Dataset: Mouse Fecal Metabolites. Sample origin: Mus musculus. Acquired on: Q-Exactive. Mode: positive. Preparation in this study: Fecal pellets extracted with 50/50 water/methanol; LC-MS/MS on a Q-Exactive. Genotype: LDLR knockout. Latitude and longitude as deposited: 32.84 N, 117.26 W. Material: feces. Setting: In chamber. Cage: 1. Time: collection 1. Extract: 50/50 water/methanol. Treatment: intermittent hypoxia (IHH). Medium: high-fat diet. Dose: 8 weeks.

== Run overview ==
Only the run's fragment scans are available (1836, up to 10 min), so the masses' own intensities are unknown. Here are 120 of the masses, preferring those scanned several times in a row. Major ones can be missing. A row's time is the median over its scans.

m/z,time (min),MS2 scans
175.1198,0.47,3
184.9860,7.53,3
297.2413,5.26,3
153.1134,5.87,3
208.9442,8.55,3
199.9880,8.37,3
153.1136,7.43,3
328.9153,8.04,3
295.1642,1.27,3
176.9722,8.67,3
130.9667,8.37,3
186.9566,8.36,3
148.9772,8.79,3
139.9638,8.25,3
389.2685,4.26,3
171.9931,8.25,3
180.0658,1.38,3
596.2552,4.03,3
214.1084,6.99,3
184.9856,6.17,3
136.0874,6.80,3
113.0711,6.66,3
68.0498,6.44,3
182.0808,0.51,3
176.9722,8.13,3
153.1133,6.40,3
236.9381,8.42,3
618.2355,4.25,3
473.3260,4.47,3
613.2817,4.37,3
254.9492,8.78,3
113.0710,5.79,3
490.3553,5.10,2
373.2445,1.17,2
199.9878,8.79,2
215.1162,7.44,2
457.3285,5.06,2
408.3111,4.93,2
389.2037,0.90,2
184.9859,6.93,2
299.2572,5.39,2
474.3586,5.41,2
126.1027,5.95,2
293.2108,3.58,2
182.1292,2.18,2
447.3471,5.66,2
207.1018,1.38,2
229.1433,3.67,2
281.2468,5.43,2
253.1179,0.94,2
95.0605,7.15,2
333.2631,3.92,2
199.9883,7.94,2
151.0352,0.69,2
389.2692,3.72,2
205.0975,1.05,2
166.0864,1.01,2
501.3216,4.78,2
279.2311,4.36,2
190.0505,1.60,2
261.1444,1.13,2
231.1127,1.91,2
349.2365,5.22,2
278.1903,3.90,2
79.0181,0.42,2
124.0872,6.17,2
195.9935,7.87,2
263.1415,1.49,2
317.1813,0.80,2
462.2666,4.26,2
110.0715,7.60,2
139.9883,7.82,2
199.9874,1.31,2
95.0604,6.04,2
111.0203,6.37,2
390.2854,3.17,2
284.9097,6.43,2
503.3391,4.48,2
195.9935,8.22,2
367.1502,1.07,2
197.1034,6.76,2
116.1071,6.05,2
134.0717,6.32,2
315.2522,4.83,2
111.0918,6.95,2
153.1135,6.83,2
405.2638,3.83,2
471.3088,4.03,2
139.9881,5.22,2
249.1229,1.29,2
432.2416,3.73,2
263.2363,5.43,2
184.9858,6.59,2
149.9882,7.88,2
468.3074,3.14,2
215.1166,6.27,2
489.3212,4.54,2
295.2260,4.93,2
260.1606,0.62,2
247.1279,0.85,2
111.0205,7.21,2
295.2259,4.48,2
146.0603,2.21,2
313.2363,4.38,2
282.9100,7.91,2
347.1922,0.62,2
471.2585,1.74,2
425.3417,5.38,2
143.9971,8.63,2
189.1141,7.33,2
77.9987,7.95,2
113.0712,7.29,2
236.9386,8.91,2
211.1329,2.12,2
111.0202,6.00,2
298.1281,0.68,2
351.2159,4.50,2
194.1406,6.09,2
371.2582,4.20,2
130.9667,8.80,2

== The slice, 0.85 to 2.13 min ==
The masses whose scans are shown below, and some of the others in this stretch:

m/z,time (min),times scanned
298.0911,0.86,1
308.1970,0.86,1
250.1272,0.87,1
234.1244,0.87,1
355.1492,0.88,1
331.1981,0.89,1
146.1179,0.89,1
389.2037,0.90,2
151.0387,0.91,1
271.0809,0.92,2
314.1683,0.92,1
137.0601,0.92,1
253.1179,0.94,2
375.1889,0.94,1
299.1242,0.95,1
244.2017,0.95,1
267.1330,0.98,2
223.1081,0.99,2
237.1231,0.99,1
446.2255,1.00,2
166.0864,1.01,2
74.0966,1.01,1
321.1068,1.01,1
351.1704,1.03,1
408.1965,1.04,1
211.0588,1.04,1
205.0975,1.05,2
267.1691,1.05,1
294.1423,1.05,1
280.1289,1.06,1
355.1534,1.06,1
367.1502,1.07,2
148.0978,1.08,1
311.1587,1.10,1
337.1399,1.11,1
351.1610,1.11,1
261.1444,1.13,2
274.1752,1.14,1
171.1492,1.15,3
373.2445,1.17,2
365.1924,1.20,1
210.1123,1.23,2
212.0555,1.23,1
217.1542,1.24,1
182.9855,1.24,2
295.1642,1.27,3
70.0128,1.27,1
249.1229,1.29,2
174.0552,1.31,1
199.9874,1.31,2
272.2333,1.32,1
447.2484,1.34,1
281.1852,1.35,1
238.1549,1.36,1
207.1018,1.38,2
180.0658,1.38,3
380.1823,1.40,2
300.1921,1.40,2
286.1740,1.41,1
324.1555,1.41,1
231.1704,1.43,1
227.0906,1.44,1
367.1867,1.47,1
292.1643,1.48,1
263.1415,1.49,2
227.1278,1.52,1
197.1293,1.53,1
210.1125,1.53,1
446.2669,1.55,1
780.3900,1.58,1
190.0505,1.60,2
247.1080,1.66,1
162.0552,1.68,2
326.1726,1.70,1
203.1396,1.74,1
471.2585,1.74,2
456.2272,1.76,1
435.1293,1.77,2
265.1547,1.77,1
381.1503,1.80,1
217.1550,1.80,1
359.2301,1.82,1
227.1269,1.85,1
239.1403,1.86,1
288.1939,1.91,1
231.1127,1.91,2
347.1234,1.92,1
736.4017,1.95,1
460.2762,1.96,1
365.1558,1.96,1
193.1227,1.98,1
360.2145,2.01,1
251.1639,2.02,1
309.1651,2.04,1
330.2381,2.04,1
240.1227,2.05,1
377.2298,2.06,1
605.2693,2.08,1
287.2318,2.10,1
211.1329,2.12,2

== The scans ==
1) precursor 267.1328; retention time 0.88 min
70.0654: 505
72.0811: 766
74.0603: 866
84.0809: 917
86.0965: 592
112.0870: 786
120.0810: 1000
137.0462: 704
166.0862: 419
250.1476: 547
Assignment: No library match. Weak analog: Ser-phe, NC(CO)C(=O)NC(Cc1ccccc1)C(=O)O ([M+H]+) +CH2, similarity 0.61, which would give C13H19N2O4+. Formula candidates: C13H19N2O4+, score 0.73. The first would be C13H18N2O4 as [M+H]+. If C13H19N2O4+: assigned ions: 166.0862 C9H12NO2+, 120.0810 C8H10N+, 86.0965 C5H12N+, 84.0809 C5H10N+, 74.0603 C3H8NO+, 72.0811 C4H10N+, 70.0654 C4H8N+.

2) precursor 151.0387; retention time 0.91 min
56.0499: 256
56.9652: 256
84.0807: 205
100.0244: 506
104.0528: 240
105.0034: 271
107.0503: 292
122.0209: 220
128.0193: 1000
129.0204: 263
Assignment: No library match. Formula: undetermined. By mass alone: 84.0807 C5H10N+.

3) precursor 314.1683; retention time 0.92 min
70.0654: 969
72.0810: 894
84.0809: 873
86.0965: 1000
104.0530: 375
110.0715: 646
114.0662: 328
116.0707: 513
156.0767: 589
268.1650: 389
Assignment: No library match. Formula candidates: C14H24N3O5+, score 0.15. Losses from the precursor: CH2O2 to 268.1650. By mass alone: 116.0707 C5H10NO2+, 86.0965 C5H12N+, 84.0809 C5H10N+, 72.0810 C4H10N+, 70.0654 C4H8N+.

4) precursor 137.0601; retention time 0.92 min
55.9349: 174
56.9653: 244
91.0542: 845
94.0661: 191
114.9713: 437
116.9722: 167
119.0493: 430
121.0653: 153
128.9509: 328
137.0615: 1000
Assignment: Ion C8H9O2+, likely [M+H]+ of C8H8O2; structure open. Confidence 0.85.
Peak formulas, by exact mass:
137.0615: precursor
119.0493: C8H7O+
91.0542: C7H7+
Ranked candidates for C8H8O2 [M+H]+:
0.10 Phenylacetic acid, O=C(O)Cc1ccccc1
0.09 2'-Hydroxyacetophenone, CC(=O)c1ccccc1O
0.03 3,4-Dihydroxystyrene, C=Cc1ccc(O)c(O)c1
0.78 not listed

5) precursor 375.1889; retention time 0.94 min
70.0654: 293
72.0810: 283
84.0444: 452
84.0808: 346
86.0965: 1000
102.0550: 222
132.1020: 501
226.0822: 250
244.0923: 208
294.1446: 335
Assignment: Tentatively Asn-Glu-Ile, CCC(C)C(NC(=O)C(CCC(=O)O)NC(=O)C(N)CC(N)=O)C(=O)O or a related isomer (C15H26N4O7, [M+H]+). Confidence 0.52.
Peak formulas, by exact mass:
294.1446: C14H20N3O4+
244.0923: C9H14N3O5+
226.0822: C9H12N3O4+
132.1020: C6H14NO2+
102.0550: C4H8NO2+
86.0965: C5H12N+
84.0808: C5H10N+
84.0444: C4H6NO+
72.0810: C4H10N+
70.0654: C4H8N+
Ranked candidates for C15H26N4O7 [M+H]+:
0.34 Asn-Glu-Ile, CCC(C)C(NC(=O)C(CCC(=O)O)NC(=O)C(N)CC(N)=O)C(=O)O
0.03 Asn-Glu-Leu, CC(C)CC(NC(=O)C(CCC(=O)O)NC(=O)C(N)CC(N)=O)C(=O)O
0.63 not listed

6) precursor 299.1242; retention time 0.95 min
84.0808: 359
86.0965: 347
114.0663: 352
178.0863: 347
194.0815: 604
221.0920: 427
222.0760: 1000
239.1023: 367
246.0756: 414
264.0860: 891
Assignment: Tentative composition C13H19N2O6+. A better scan would help confirm this. Confidence 0.66.
Peak formulas, by exact mass:
264.0860: C13H14NO5+
246.0756: C13H12NO4+
239.1023: C11H15N2O4+
222.0760: C11H12NO4+
221.0920: C11H13N2O3+
194.0815: C10H12NO3+
178.0863: C10H12NO2+
86.0965: C5H12N+
84.0808: C5H10N+
Ranked candidates for C13H15NO6 [M+NH4]+:
0.10 O=C(O)CCc1cc(O)c2n(c1=O)C(C(=O)O)CCC2
0.90 not listed

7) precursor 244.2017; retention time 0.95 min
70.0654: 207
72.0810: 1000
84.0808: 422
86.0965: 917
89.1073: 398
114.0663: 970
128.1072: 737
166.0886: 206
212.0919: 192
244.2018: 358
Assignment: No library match. Formula candidates: C12H26N3O2+, score 0.15. By mass alone: 89.1073 C4H13N2+, 86.0965 C5H12N+, 84.0808 C5H10N+, 72.0810 C4H10N+, 70.0654 C4H8N+.

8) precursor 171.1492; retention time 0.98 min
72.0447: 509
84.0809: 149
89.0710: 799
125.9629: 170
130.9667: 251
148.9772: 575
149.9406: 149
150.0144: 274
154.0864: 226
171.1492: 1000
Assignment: Tentatively 3-Cyclohexyl-1,1-dimethylurea, CN(C)C(=O)NC1CCCCC1 or a related isomer (C9H18N2O, [M+H]+).

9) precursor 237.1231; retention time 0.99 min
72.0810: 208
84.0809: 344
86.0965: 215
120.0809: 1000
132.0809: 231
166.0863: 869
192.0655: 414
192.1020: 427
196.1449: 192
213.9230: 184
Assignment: Ion C12H17N2O3+, likely [M+H]+ of C12H16N2O3; structure open. A better scan would help confirm this. Confidence 0.92.
Peak formulas, by exact mass:
192.1020: C11H14NO2+
192.0655: C10H10NO3+
166.0863: C9H12NO2+
132.0809: C9H10N+
120.0809: C8H10N+
86.0965: C5H12N+
84.0809: C5H10N+
72.0810: C4H10N+

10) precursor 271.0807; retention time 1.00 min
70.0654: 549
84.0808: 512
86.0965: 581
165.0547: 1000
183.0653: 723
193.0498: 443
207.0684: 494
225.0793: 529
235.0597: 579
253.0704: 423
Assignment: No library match. Formula candidates: C6H16N4O6P+, score 0.11. Losses from the precursor: H2O to 253.0704, 2 H2O to 235.0597. By mass alone: 84.0808 C5H10N+, 70.0654 C4H8N+.

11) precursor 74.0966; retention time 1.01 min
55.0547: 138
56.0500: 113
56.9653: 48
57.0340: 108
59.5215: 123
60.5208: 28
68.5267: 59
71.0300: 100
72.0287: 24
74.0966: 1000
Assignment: Tentative composition C4H12N+.

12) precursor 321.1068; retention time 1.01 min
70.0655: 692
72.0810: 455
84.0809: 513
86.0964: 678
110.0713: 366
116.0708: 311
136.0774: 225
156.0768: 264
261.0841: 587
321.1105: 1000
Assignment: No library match. Formula: undetermined. Losses from the precursor: C2H4O2 to 261.0841. By mass alone: 116.0708 C5H10NO2+, 86.0964 C5H12N+, 84.0809 C5H10N+, 72.0810 C4H10N+, 70.0655 C4H8N+.

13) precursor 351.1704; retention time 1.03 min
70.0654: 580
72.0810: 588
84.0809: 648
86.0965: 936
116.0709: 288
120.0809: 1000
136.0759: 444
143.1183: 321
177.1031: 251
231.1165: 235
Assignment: Tentative composition C16H23N4O5+. Confidence 0.59.
Peak formulas, by exact mass:
177.1031: C10H13N2O+
143.1183: C7H15N2O+
136.0759: C8H10NO+
120.0809: C8H10N+
116.0709: C5H10NO2+
86.0965: C5H12N+
84.0809: C5H10N+
72.0810: C4H10N+
70.0654: C4H8N+
Ranked candidates for C16H22N4O5 [M+H]+:
0.10 Gly-Gln-Phe, NCC(=O)NC(CCC(N)=O)C(=O)NC(Cc1ccccc1)C(=O)O
0.90 not listed

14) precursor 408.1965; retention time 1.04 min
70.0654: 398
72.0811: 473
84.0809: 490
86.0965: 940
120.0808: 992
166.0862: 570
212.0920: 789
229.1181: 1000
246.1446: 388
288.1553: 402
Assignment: Ion C16H30N3O9+, likely [M+H]+ of C16H29N3O9; structure open. Confidence 0.74.
Peak formulas, by exact mass:
288.1553: C12H22N3O5+
246.1446: C10H20N3O4+
229.1181: C10H17N2O4+
212.0920: C10H14NO4+
166.0862: C9H12NO2+
120.0808: C8H10N+
86.0965: C5H12N+
84.0809: C5H10N+
72.0811: C4H10N+
70.0654: C4H8N+

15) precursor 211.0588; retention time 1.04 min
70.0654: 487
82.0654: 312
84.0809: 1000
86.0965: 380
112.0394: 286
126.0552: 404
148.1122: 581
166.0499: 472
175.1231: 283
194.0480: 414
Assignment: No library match. Formula: undetermined.

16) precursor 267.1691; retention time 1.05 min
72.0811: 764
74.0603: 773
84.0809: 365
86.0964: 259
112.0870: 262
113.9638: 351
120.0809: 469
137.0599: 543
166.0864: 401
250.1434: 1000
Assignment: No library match. Formula candidates: C14H23N2O3+, score 0.67; C12H24N2NaO3+, score 0.17. If C14H23N2O3+: fragment formulas: 250.1434 C14H20NO3+, 166.0864 C9H12NO2+, 137.0599 C8H9O2+, 120.0809 C8H10N+, 86.0964 C5H12N+, 84.0809 C5H10N+, 74.0603 C3H8NO+, 72.0811 C4H10N+. Losses from the precursor: NH3 to 250.1434.

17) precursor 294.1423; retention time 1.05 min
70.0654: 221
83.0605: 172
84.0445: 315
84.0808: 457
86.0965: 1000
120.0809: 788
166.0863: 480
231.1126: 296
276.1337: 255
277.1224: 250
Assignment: Tentative composition C14H20N3O4+. A better scan would help confirm this. Confidence 0.72.
Peak formulas, by exact mass:
276.1337: C14H18N3O3+
231.1126: C13H15N2O2+
166.0863: C9H12NO2+
120.0809: C8H10N+
86.0965: C5H12N+
84.0808: C5H10N+
84.0445: C4H6NO+
83.0605: C4H7N2+
70.0654: C4H8N+
Ranked candidates for C14H19N3O4 [M+H]+:
0.38 Gln-Phe, NC(=O)CCC(N)C(=O)NC(Cc1ccccc1)C(=O)O
0.62 not listed

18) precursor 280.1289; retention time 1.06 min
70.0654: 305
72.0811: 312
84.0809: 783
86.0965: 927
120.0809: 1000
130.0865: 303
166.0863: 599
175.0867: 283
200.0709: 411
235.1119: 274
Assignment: Tentatively asparaginyl-phenylalanine, NC(=O)CC(N)C(=O)NC(Cc1ccccc1)C(=O)O or a related isomer (C13H17N3O4, [M+H]+). Confidence 0.68.
Peak formulas, by exact mass:
200.0709: C12H10NO2+
175.0867: C10H11N2O+
166.0863: C9H12NO2+
130.0865: C6H12NO2+
120.0809: C8H10N+
86.0965: C5H12N+
84.0809: C5H10N+
72.0811: C4H10N+
70.0654: C4H8N+

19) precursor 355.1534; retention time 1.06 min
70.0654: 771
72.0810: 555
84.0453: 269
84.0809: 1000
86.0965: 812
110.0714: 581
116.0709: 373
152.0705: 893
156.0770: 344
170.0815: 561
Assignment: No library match. Formula candidates: C13H27N2O7S+, score 0.10. By mass alone: 116.0709 C5H10NO2+, 86.0965 C5H12N+, 84.0809 C5H10N+, 84.0453 C4H6NO+, 72.0810 C4H10N+, 70.0654 C4H8N+.

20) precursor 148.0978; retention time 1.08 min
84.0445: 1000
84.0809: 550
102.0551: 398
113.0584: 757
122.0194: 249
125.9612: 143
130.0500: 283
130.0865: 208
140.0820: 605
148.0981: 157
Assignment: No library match. Formula: undetermined. Losses from the precursor: H2O to 130.0865, C2H6O to 102.0551, CH2O2 + H2O to 84.0809. By mass alone: 102.0551 C4H8NO2+, 84.0809 C5H10N+.

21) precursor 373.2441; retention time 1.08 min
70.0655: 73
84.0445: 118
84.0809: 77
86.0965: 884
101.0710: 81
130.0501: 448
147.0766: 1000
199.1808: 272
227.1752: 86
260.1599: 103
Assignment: Ion C17H33N4O5+, likely [M+H]+ of C17H32N4O5; structure open. Confidence 0.98. Likely class: Polypeptides.
Peak formulas, by exact mass:
260.1599: C11H22N3O4+
227.1752: C12H23N2O2+
199.1808: C11H23N2O+
147.0766: C5H11N2O3+
130.0501: C5H8NO3+
101.0710: C4H9N2O+
86.0965: C5H12N+
84.0809: C5H10N+
84.0445: C4H6NO+
70.0655: C4H8N+
Ranked candidates for C17H32N4O5 [M+H]+:
0.12 Leu-Leu-Gln, CC(C)CC(N)C(=O)NC(CC(C)C)C(=O)NC(CCC(N)=O)C(=O)O
0.09 Ile-Ile-Gln, CCC(C)C(N)C(=O)NC(C(=O)NC(CCC(N)=O)C(=O)O)C(C)CC
0.08 Leu-Ile-Gln, CCC(C)C(NC(=O)C(N)CC(C)C)C(=O)NC(CCC(N)=O)C(=O)O
0.07 Ile-Leu-Gln, CCC(C)C(N)C(=O)NC(CC(C)C)C(=O)NC(CCC(N)=O)C(=O)O
0.64 not listed

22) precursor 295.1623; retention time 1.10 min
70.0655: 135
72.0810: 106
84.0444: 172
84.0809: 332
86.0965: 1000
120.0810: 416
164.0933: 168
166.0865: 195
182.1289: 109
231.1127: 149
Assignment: Ion C15H23N2O4+, likely [M+H]+ of C15H22N2O4; structure open. Confidence 0.97. Likely class: Carboxylic acids and derivatives.
Peak formulas, by exact mass:
231.1127: C13H15N2O2+
166.0865: C9H12NO2+
164.0933: C6H14NO4+
120.0810: C8H10N+
86.0965: C5H12N+
84.0809: C5H10N+
84.0444: C4H6NO+
72.0810: C4H10N+
70.0655: C4H8N+
Ranked candidates for C15H22N2O4 [M+H]+:
0.27 Ile-Tyr, CCC(C)C(N)C(=O)NC(Cc1ccc(O)cc1)C(=O)O
0.11 H-Leu-Tyr-OH, CC(C)CC(N)C(=O)NC(Cc1ccc(O)cc1)C(=O)O
0.62 not listed

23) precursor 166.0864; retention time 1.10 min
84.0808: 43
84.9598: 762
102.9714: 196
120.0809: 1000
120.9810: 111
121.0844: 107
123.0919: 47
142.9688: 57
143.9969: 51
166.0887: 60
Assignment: Composition C9H12NO2+; not identified further. Possibly formed in the source. Some main peaks are unassigned, so the spectrum may be mixed.

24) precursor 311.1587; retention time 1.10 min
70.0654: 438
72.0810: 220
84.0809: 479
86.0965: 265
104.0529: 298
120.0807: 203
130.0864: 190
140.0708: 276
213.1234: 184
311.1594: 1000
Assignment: Tentative composition C15H23N2O5+. Confidence 0.51.
Peak formulas, by exact mass:
311.1594: precursor
213.1234: C10H17N2O3+
140.0708: C7H10NO2+
130.0864: C6H12NO2+
120.0807: C8H10N+
86.0965: C5H12N+
84.0809: C5H10N+
72.0810: C4H10N+
70.0654: C4H8N+

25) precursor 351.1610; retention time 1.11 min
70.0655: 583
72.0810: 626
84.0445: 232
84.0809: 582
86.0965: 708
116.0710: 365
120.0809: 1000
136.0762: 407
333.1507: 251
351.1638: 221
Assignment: Ion C14H24N4NaO5+, likely [M+Na]+ of C14H24N4O5; structure open. Another ion of the same compound would help confirm this. Confidence 0.70.
Peak formulas, by exact mass:
351.1638: precursor
333.1507: C14H22N4NaO4+
136.0762: C8H10NO+
120.0809: C8H10N+
116.0710: C5H10NO2+
86.0965: C5H12N+
84.0809: C5H10N+
84.0445: C4H6NO+
72.0810: C4H10N+
70.0655: C4H8N+

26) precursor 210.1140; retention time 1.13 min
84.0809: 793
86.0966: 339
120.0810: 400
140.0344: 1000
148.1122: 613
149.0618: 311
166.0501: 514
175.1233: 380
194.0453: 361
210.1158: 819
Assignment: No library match. Formula candidates: C11H16NO3+, score 0.45. By mass alone: 148.1122 C10H14N+, 140.0344 C6H6NO3+, 120.0810 C8H10N+, 86.0966 C5H12N+, 84.0809 C5H10N+.

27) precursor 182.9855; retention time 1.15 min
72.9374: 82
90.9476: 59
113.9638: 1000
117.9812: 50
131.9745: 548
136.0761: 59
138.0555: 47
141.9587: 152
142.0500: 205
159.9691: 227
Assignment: Likely inorganic or metal-containing ion. Confidence 0.80.

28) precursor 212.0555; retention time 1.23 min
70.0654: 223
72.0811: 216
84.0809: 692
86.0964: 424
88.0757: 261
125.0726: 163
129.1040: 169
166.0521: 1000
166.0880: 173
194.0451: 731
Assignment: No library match. Formula: undetermined. Losses from the precursor: H2O to 194.0451. By mass alone: 70.0654 C4H8N+.

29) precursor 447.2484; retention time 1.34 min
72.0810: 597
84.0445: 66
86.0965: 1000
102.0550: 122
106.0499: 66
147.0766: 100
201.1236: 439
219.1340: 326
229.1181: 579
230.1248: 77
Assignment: Tentative composition C19H35N4O8+. A better scan would help confirm this. Confidence 0.68.
Peak formulas, by exact mass:
229.1181: C10H17N2O4+
219.1340: C9H19N2O4+
201.1236: C9H17N2O3+
147.0766: C5H11N2O3+
106.0499: C3H8NO3+
102.0550: C4H8NO2+
86.0965: C5H12N+
84.0445: C4H6NO+
72.0810: C4H10N+

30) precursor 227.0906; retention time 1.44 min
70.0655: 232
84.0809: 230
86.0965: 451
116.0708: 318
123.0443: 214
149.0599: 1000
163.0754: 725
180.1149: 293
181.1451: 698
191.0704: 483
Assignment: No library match. Formula: undetermined. Losses from the precursor: 2 H2O to 191.0704, CH2O2 + H2O to 163.0754. By mass alone: 116.0708 C5H10NO2+, 84.0809 C5H10N+, 70.0655 C4H8N+.

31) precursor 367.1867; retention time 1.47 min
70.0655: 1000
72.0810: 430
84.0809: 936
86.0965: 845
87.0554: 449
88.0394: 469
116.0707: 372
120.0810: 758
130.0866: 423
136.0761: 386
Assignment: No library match. Formula candidates: C18H27N2O6+, score 0.11. By mass alone: 120.0810 C8H10N+, 116.0707 C5H10NO2+, 88.0394 C3H6NO2+, 87.0554 C3H7N2O+, 86.0965 C5H12N+, 84.0809 C5H10N+, 72.0810 C4H10N+, 70.0655 C4H8N+.

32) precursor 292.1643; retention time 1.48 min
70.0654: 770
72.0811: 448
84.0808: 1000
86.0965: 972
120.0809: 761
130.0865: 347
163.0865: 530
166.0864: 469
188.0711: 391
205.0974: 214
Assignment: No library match. Formula candidates: C15H22N3O3+, score 0.13. By mass alone: 120.0809 C8H10N+, 86.0965 C5H12N+, 84.0808 C5H10N+, 72.0811 C4H10N+, 70.0654 C4H8N+.

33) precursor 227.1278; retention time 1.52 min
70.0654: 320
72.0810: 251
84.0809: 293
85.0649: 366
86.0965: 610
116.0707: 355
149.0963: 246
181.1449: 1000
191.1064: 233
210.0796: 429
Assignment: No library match. Formula: undetermined. Losses from the precursor: 2 H2O to 191.1064. By mass alone: 86.0965 C5H12N+, 84.0809 C5H10N+, 72.0810 C4H10N+, 70.0654 C4H8N+.

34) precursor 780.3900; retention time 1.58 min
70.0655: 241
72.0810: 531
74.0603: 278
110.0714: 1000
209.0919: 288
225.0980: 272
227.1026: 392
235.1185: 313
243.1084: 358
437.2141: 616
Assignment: Tentative composition C34H54N9O12+. Confidence 0.69.
Peak formulas, by exact mass:
209.0919: C10H13N2O3+
110.0714: C5H8N3+
74.0603: C3H8NO+
72.0810: C4H10N+
70.0655: C4H8N+
Ranked candidates for C34H53N9O12 [M+H]+:
0.16 CC(=O)NC(C(=O)NC(C(=O)NC(C(=O)N1CCCC1C(=O)N1CCCC1C(=O)NC(Cc1cnc[nH]1)C(=O)NC(CO)C(=O)O)C(C)C)C(C)O)C(C)O (in silico)
0.84 not listed

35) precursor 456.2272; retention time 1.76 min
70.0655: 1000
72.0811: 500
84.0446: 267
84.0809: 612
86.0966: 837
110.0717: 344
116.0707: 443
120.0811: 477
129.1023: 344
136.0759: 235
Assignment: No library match. Formula candidates: C28H30N3O3+, score 0.16. By mass alone: 120.0811 C8H10N+, 116.0707 C5H10NO2+, 86.0966 C5H12N+, 84.0809 C5H10N+, 84.0446 C4H6NO+, 72.0811 C4H10N+, 70.0655 C4H8N+.

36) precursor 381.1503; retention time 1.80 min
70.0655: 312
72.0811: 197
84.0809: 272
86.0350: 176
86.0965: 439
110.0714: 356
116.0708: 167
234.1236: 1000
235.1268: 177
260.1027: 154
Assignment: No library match. Formula: undetermined. By mass alone: 116.0708 C5H10NO2+, 86.0965 C5H12N+, 84.0809 C5H10N+, 72.0811 C4H10N+, 70.0655 C4H8N+.

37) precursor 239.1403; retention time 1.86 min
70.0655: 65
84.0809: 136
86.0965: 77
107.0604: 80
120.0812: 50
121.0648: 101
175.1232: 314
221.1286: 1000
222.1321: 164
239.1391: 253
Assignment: Ion C12H19N2O3+, likely [M+H]+ of C12H18N2O3; structure open. Confidence 0.82.
Peak formulas, by exact mass:
239.1391: precursor
221.1286: C12H17N2O2+
175.1232: C11H15N2+
121.0648: C8H9O+
120.0812: C8H10N+
107.0604: C6H7N2+
86.0965: C5H12N+
84.0809: C5H10N+
70.0655: C4H8N+

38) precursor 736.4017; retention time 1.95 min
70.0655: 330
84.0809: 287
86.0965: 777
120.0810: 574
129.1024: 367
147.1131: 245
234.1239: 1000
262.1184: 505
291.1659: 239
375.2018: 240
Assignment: Ion C33H54N9O10+, likely [M+H]+ of C33H53N9O10; structure open. Confidence 0.86.
Peak formulas, by exact mass:
234.1239: C12H16N3O2+
147.1131: C6H15N2O2+
129.1024: C6H13N2O+
120.0810: C8H10N+
86.0965: C5H12N+
84.0809: C5H10N+
70.0655: C4H8N+
Ranked candidates for C33H53N9O10 [M+H]+:
0.16 CC(C)CC(NC(=O)C(Cc1ccccc1)NC(=O)C(N)CC(N)=O)C(=O)NC(C)C(=O)NCC(=O)NC(CO)C(=O)NC(CCCCN)C(=O)O (in silico)
0.84 not listed

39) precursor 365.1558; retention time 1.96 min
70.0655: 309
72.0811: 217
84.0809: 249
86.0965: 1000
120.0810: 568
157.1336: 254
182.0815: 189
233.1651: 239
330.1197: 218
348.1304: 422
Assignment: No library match. Formula: undetermined. Losses from the precursor: NH3 to 348.1304, H2O + NH3 to 330.1197. By mass alone: 120.0810 C8H10N+, 86.0965 C5H12N+, 84.0809 C5H10N+, 72.0811 C4H10N+, 70.0655 C4H8N+.

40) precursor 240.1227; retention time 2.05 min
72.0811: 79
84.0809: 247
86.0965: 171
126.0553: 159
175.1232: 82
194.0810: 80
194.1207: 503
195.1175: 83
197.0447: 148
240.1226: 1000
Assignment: Ion C12H18NO4+, likely [M+H]+ of C12H17NO4; structure open. Confidence 0.95.
Peak formulas, by exact mass:
240.1226: precursor
194.0810: C10H12NO3+
126.0553: C6H8NO2+
86.0965: C5H12N+
84.0809: C5H10N+
72.0811: C4H10N+

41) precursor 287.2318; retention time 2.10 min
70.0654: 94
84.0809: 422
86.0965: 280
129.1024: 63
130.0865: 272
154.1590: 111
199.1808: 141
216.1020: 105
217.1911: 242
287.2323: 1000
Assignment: Ion C15H31N2O3+, likely [M+H]+ of C15H30N2O3; structure open. Confidence 0.82.
Peak formulas, by exact mass:
287.2323: precursor
217.1911: C11H25N2O2+
199.1808: C11H23N2O+
154.1590: C10H20N+
130.0865: C6H12NO2+
129.1024: C6H13N2O+
86.0965: C5H12N+
84.0809: C5H10N+
70.0654: C4H8N+

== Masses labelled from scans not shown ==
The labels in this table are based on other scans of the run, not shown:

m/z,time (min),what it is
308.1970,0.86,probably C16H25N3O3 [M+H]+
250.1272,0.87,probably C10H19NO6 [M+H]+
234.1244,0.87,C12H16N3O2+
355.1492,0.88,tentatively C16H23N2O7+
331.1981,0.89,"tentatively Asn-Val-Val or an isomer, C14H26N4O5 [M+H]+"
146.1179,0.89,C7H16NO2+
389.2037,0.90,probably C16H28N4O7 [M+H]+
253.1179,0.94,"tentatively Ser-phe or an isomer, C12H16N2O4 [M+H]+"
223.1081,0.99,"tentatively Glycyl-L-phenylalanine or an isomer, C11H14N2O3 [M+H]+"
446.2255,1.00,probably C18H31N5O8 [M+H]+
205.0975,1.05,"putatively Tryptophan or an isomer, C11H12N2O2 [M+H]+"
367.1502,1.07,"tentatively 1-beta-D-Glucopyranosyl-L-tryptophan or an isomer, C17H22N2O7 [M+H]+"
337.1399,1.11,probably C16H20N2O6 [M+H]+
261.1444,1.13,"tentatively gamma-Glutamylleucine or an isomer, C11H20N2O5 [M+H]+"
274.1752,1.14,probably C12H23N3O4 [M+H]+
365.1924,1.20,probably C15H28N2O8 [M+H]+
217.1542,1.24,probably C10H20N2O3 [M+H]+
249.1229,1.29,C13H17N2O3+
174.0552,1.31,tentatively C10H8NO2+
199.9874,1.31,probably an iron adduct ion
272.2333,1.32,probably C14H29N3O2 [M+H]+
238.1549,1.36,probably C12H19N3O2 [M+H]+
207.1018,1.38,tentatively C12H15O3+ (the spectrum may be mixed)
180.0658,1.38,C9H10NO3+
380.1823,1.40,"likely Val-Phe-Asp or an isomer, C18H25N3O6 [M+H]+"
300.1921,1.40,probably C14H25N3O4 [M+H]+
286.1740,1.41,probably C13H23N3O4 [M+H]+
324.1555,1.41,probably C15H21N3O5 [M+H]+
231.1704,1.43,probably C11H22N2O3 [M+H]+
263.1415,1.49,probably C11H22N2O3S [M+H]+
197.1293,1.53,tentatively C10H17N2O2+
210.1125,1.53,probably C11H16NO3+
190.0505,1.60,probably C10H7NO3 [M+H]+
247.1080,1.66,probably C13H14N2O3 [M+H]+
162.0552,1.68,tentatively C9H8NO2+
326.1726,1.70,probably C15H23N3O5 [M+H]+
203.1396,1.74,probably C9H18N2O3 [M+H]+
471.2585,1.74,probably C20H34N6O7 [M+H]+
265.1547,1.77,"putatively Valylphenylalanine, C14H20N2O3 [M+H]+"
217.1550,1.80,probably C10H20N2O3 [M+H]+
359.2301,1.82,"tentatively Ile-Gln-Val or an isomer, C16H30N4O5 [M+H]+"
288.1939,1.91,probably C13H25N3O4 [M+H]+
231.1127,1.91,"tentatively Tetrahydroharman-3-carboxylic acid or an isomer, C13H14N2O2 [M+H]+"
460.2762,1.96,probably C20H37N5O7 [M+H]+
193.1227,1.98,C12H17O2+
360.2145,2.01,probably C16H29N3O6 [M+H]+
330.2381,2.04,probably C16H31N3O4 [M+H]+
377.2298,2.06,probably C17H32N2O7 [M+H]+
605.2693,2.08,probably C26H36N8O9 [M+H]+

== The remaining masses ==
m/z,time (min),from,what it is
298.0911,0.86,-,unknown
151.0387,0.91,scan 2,unknown
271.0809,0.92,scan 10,unknown
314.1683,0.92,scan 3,unknown
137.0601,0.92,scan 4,probably C8H8O2 [M+H]+
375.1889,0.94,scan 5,"tentatively Asn-Glu-Ile or an isomer, C15H26N4O7 [M+H]+"
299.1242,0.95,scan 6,tentatively C13H19N2O6+
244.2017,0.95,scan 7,unknown
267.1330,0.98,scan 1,unknown
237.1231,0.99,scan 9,probably C12H16N2O3 [M+H]+
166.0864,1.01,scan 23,probably C9H12NO2+ (the spectrum may be mixed)
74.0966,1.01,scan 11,tentatively C4H12N+
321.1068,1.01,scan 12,unknown
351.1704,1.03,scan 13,tentatively C16H23N4O5+
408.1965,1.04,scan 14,probably C16H29N3O9 [M+H]+
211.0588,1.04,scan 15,unknown
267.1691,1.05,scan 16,unknown
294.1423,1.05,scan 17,tentatively C14H20N3O4+
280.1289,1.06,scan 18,"tentatively asparaginyl-phenylalanine or an isomer, C13H17N3O4 [M+H]+"
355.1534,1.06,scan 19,unknown
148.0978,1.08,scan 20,unknown
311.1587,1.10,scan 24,tentatively C15H23N2O5+
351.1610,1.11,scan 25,probably C14H24N4O5 [M+Na]+
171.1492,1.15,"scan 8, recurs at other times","tentatively 3-Cyclohexyl-1,1-dimethylurea or an isomer, C9H18N2O [M+H]+ (perhaps background, or a peak's tail)"
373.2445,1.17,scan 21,probably C17H32N4O5 [M+H]+
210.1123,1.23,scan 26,unknown
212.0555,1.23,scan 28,unknown
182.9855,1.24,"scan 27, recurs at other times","probably an inorganic or metal-containing ion (perhaps background, or a peak's tail)"
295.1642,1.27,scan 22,probably C15H22N2O4 [M+H]+
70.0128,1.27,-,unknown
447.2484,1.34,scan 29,tentatively C19H35N4O8+
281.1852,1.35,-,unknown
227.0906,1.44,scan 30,unknown
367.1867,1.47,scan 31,unknown
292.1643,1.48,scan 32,unknown
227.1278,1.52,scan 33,unknown
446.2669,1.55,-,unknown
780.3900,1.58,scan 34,tentatively C34H54N9O12+
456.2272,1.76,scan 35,unknown
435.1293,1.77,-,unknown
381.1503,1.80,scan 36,unknown
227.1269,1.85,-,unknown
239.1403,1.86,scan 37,probably C12H18N2O3 [M+H]+
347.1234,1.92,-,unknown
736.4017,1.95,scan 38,probably C33H53N9O10 [M+H]+
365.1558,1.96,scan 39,unknown
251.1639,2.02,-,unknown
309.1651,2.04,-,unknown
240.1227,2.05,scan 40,probably C12H17NO4 [M+H]+
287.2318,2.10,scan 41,probably C15H30N2O3 [M+H]+
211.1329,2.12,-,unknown